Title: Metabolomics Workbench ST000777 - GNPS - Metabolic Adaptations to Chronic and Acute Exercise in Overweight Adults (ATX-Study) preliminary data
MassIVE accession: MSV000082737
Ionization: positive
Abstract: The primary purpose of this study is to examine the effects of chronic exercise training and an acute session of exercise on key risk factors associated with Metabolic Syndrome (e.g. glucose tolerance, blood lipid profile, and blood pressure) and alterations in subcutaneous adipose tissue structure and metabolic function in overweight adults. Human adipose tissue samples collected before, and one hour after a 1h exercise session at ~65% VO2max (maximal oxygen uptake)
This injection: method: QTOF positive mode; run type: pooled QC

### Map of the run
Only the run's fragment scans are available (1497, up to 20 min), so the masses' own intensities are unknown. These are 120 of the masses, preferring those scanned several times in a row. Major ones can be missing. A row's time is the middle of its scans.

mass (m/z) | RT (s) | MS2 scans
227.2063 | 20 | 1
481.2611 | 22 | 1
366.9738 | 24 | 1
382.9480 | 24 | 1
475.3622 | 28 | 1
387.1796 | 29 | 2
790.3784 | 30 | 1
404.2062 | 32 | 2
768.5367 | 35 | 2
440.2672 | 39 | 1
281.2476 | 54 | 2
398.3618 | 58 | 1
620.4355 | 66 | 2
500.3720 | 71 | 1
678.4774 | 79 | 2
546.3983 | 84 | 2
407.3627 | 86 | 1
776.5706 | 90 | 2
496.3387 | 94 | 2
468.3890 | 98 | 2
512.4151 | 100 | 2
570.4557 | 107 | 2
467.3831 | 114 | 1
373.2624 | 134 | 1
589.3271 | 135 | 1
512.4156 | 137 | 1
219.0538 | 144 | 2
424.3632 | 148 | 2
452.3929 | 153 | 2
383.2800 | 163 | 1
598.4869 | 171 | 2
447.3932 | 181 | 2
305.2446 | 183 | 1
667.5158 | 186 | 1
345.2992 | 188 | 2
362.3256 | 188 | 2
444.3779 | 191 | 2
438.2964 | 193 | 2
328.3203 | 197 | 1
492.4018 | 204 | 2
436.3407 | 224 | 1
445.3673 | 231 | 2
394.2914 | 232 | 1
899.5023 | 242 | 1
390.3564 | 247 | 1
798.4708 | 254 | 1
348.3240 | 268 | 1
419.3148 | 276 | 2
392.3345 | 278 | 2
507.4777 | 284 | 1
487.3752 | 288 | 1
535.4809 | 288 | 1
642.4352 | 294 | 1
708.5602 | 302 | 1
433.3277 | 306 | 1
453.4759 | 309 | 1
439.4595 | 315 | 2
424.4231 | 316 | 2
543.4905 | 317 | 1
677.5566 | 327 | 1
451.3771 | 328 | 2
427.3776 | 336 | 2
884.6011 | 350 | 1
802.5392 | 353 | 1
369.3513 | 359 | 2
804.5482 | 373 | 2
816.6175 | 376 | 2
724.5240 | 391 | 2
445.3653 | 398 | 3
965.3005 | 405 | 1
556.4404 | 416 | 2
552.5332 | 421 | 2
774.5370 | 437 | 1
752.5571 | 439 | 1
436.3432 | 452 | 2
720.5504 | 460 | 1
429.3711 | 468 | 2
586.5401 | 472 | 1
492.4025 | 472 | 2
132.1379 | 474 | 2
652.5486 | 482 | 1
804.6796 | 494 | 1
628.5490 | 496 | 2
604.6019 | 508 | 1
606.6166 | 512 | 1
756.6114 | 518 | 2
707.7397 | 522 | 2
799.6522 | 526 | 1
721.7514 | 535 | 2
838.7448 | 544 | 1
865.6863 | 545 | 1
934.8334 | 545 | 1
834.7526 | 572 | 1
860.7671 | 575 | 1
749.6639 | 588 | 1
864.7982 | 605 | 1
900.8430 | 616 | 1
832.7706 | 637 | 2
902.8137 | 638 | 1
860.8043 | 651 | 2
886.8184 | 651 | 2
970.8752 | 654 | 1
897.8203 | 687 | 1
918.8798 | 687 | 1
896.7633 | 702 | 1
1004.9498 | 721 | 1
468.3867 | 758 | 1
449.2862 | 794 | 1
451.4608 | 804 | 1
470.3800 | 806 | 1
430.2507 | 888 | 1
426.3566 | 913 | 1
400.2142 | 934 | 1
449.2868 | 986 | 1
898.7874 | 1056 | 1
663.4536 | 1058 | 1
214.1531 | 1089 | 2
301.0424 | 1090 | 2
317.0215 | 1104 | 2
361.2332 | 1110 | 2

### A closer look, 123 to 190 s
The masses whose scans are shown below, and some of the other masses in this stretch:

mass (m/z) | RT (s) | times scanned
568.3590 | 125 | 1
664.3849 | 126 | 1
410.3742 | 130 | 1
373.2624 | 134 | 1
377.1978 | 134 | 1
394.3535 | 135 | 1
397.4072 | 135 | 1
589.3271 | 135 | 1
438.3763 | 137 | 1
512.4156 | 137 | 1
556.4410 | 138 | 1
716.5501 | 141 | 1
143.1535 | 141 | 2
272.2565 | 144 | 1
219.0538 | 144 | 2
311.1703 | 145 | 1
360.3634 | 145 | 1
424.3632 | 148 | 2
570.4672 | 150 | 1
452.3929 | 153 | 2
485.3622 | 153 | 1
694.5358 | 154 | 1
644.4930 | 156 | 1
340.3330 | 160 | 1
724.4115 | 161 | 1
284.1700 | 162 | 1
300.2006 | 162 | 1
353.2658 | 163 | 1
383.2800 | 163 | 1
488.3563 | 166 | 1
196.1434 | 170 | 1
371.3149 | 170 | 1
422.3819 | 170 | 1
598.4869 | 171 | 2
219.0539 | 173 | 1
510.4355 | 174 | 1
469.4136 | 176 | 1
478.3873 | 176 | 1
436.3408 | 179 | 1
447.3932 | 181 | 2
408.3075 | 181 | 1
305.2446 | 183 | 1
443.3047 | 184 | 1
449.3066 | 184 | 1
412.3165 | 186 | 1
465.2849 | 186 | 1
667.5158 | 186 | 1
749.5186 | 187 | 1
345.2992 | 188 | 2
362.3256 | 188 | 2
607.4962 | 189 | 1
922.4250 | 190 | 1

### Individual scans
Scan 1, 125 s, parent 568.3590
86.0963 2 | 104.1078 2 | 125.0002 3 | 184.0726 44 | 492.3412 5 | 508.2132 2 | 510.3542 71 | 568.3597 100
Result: Ranked ion formulas (unconfirmed): C32H51NNaO6+ 0.09.

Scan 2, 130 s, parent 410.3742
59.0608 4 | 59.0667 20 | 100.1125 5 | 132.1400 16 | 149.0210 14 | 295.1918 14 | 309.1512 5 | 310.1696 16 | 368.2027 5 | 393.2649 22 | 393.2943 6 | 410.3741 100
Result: By mass alone: 100.1125 C6H14N+, 59.0608 C2H7N2+.

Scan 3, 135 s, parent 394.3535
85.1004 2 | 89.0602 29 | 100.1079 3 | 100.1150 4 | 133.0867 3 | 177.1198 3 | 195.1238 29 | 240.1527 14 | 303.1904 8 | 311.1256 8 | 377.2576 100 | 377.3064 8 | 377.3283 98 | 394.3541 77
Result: Best ion formula, uncertain: C21H48NO5+. A better scan would help confirm this.

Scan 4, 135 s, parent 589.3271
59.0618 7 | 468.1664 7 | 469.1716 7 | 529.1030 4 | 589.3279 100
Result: Best ion formula, uncertain: C35H45N2O6+. This ion alone may not settle the call.

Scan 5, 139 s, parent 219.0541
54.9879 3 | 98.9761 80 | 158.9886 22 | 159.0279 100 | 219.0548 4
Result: Likely metal adduct ion.

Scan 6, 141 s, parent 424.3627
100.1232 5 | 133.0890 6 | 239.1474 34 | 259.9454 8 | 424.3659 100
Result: [M+NH4]+ of C22H46O6; a weak lead is Laureth-5, CCCCCCCCCCCCOCCOCCOCCOCCOCCO or something close to it.
Peak assignments: 424.3659 C22H50NO6+ (precursor) | 239.1474 C10H23O6+

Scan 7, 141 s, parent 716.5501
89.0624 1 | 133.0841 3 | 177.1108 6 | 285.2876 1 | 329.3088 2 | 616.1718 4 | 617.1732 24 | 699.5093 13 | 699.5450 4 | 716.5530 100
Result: Best ion formula, uncertain: C36H78NO12+. This spectrum alone may not be enough to confirm it.

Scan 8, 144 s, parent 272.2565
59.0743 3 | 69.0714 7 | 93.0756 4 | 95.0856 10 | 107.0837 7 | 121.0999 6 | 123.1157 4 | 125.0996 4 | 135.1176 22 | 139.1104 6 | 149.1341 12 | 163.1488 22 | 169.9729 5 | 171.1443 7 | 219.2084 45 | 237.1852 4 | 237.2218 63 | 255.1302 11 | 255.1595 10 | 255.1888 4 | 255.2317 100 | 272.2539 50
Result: Best ion formula, uncertain: C16H34NO2+. A better scan would help confirm this.
Peak assignments: 255.2317 C16H31O2+ loss of NH3 | 237.2218 C16H29O+ loss of H2O + NH3 | 135.1176 C10H15+ | 95.0856 C7H11+

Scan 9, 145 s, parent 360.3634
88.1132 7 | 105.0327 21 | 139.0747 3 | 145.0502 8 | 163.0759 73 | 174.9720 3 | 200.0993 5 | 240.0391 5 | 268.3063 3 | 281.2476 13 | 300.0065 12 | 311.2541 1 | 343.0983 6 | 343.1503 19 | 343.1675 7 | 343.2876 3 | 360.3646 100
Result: Best ion formula, uncertain: C25H46N+. A better scan would help confirm this. Much of the strong signal is not assigned to this ion.

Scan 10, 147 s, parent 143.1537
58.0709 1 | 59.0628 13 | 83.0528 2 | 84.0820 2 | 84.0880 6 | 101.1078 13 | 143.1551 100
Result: Ion C8H19N2+, likely [M+H]+ of C8H18N2; structure open.

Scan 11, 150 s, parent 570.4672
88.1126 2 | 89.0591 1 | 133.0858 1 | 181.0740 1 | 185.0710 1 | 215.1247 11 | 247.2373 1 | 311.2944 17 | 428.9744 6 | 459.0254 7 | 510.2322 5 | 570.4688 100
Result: By mass alone: 89.0591 C4H9O2+, 88.1126 C5H14N+.

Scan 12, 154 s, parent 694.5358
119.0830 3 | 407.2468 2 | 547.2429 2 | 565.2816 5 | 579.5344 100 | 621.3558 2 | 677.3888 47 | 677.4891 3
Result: Best ion formula, uncertain: C37H77NO8P+.

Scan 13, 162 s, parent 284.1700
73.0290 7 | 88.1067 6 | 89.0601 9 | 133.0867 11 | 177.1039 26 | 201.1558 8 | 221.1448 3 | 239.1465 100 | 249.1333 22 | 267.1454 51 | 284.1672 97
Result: Mass differences fit H2O + NH3 to 249.1333. By mass alone: 133.0867 C6H13O3+, 89.0601 C4H9O2+, 73.0290 C3H5O2+.

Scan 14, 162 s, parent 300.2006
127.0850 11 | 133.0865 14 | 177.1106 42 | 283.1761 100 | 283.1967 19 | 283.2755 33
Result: Mass differences fit NH3 to 283.1761.

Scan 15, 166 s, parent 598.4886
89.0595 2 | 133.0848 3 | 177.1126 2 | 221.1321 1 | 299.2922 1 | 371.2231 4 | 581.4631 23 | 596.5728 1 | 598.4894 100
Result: Ion C31H68NO9+, likely [M+NH4]+ of C31H64O9; structure open. Likely class: Organooxygen compounds.
Peak assignments: 598.4894 C31H68NO9+ (precursor) | 581.4631 C31H65O9+ loss of NH3 | 221.1321 C17H17+
Chance of each structure for C31H64O9 [M+NH4]+: 0.49 CCCCCCCCCCCCCCCOCCOCCOCCOCCOCCOCCOCCOCCO | 0.05 CC(C)CCCC(C)CCCC(C)CCOCCOCCOCCOCCOCCOCCOCCOCCO | 0.46 other

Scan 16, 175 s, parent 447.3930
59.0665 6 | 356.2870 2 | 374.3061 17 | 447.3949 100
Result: Best ion formula, uncertain: C28H51N2O2+.
Peak assignments: 447.3949 C28H51N2O2+ (precursor) | 374.3061 C24H40NO2+ loss of C4H11N
Chance of each structure for C28H50N2O2 [M+H]+: 0.11 CCCCCC1C=CC(C(=O)NCC(C)C)C(CCCCC)C1C=CC(=O)NCC(C)C | 0.04 CCCCCC=CC1C(C(=O)NCC(C)C)C=CC(CCCCC)C1C(=O)NCC(C)C | 0.85 other

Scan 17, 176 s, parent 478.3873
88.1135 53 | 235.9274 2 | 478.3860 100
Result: Best ion formula, uncertain: C29H52NO4+. A better scan would help confirm this.

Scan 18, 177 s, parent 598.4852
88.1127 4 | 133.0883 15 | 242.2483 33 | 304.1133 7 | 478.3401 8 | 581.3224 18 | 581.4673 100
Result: Best ion formula, uncertain: C31H68NO9+. A better scan would help confirm this.

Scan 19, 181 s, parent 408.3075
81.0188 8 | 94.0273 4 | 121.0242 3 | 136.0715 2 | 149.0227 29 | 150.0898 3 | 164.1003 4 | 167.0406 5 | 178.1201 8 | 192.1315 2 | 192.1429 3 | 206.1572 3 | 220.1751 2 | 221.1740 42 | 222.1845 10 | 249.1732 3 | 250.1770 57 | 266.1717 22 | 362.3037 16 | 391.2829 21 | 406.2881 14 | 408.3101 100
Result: Best ion formula, uncertain: C24H42NO4+. A better scan would help confirm this.
Peak assignments: 408.3101 C24H42NO4+ (precursor) | 391.2829 C24H39O4+ loss of NH3 | 362.3037 C23H40NO2+ loss of CH2O2 | 222.1845 C14H24NO+ | 221.1740 C11H25O4+ | 149.0227 C8H5O3+

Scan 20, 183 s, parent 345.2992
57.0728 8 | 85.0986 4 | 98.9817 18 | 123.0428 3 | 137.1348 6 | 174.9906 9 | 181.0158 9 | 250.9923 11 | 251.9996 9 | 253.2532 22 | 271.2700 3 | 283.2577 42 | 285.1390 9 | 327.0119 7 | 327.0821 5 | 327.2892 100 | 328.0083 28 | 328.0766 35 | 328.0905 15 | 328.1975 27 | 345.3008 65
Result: The ion is C20H41O4+.

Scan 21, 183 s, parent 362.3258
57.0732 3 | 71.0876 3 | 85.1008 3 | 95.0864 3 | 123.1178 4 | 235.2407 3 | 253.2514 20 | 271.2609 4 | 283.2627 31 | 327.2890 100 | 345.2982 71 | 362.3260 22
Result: Likely the lipid MG 17:0 (C20H40O4, [M+NH4]+).
Peak assignments: 362.3260 C20H44NO4+ (precursor) | 345.2982 C20H41O4+ loss of NH3 | 327.2890 C20H39O3+ loss of H2O + NH3 | 283.2627 C18H35O2+ | 253.2514 C17H33O+

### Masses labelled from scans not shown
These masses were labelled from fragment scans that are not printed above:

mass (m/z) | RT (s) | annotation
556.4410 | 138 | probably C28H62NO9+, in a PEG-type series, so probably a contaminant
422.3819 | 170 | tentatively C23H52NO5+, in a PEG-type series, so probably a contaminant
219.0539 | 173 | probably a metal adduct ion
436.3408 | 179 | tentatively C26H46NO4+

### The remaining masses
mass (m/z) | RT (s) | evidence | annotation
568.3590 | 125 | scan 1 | unknown
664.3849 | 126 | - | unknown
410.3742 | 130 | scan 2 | unknown
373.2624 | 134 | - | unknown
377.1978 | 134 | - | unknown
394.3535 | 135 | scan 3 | tentatively C21H48NO5+
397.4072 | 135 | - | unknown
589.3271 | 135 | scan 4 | tentatively C35H45N2O6+
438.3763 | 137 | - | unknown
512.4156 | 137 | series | probably an ethoxylated polymer, one of a series with steps of C2H4O
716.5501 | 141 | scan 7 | tentatively C36H78NO12+
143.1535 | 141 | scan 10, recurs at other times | probably C8H18N2 [M+H]+ (perhaps background, or a peak's tail)
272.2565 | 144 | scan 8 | tentatively C16H34NO2+
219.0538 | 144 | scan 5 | probably a metal adduct ion
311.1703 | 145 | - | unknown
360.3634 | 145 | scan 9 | tentatively C25H46N+ (the spectrum may be mixed)
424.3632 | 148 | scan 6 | tentatively Laureth-5 or an isomer, C22H46O6 [M+NH4]+, usually a lab contaminant
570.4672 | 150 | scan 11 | unknown
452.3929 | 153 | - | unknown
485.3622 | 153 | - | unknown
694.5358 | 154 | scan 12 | tentatively C37H77NO8P+
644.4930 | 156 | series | probably an ethoxylated polymer, one of a series with steps of C2H4O
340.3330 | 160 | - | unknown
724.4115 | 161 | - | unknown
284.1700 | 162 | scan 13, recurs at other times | unknown (perhaps background, or a peak's tail)
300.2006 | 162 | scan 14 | unknown
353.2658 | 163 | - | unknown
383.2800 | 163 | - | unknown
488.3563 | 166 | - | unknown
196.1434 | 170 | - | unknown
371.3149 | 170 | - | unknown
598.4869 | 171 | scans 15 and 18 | probably C31H64O9 [M+NH4]+, in a PEG-type series, so probably a contaminant
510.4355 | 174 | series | probably an ethoxylated polymer, one of a series with steps of C2H4O
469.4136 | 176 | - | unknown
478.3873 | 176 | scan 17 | tentatively C29H52NO4+
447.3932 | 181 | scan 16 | tentatively C28H51N2O2+
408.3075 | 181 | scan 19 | tentatively C24H42NO4+
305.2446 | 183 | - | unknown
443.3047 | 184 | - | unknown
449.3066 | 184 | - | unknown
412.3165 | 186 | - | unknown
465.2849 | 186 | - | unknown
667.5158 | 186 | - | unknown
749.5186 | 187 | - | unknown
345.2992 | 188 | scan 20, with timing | probably [M+H]+ of the molecule that gives 362.3256 (likely MG 17:0)
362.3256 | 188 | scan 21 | likely MG 17:0, C20H40O4 [M+NH4]+
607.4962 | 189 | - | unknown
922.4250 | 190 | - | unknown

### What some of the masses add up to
- At 188 s, 2 masses probably come from one molecule, likely MG 17:0 (C20H40O4): 362.3256 [M+NH4]+ and 345.2992 [M+H]+.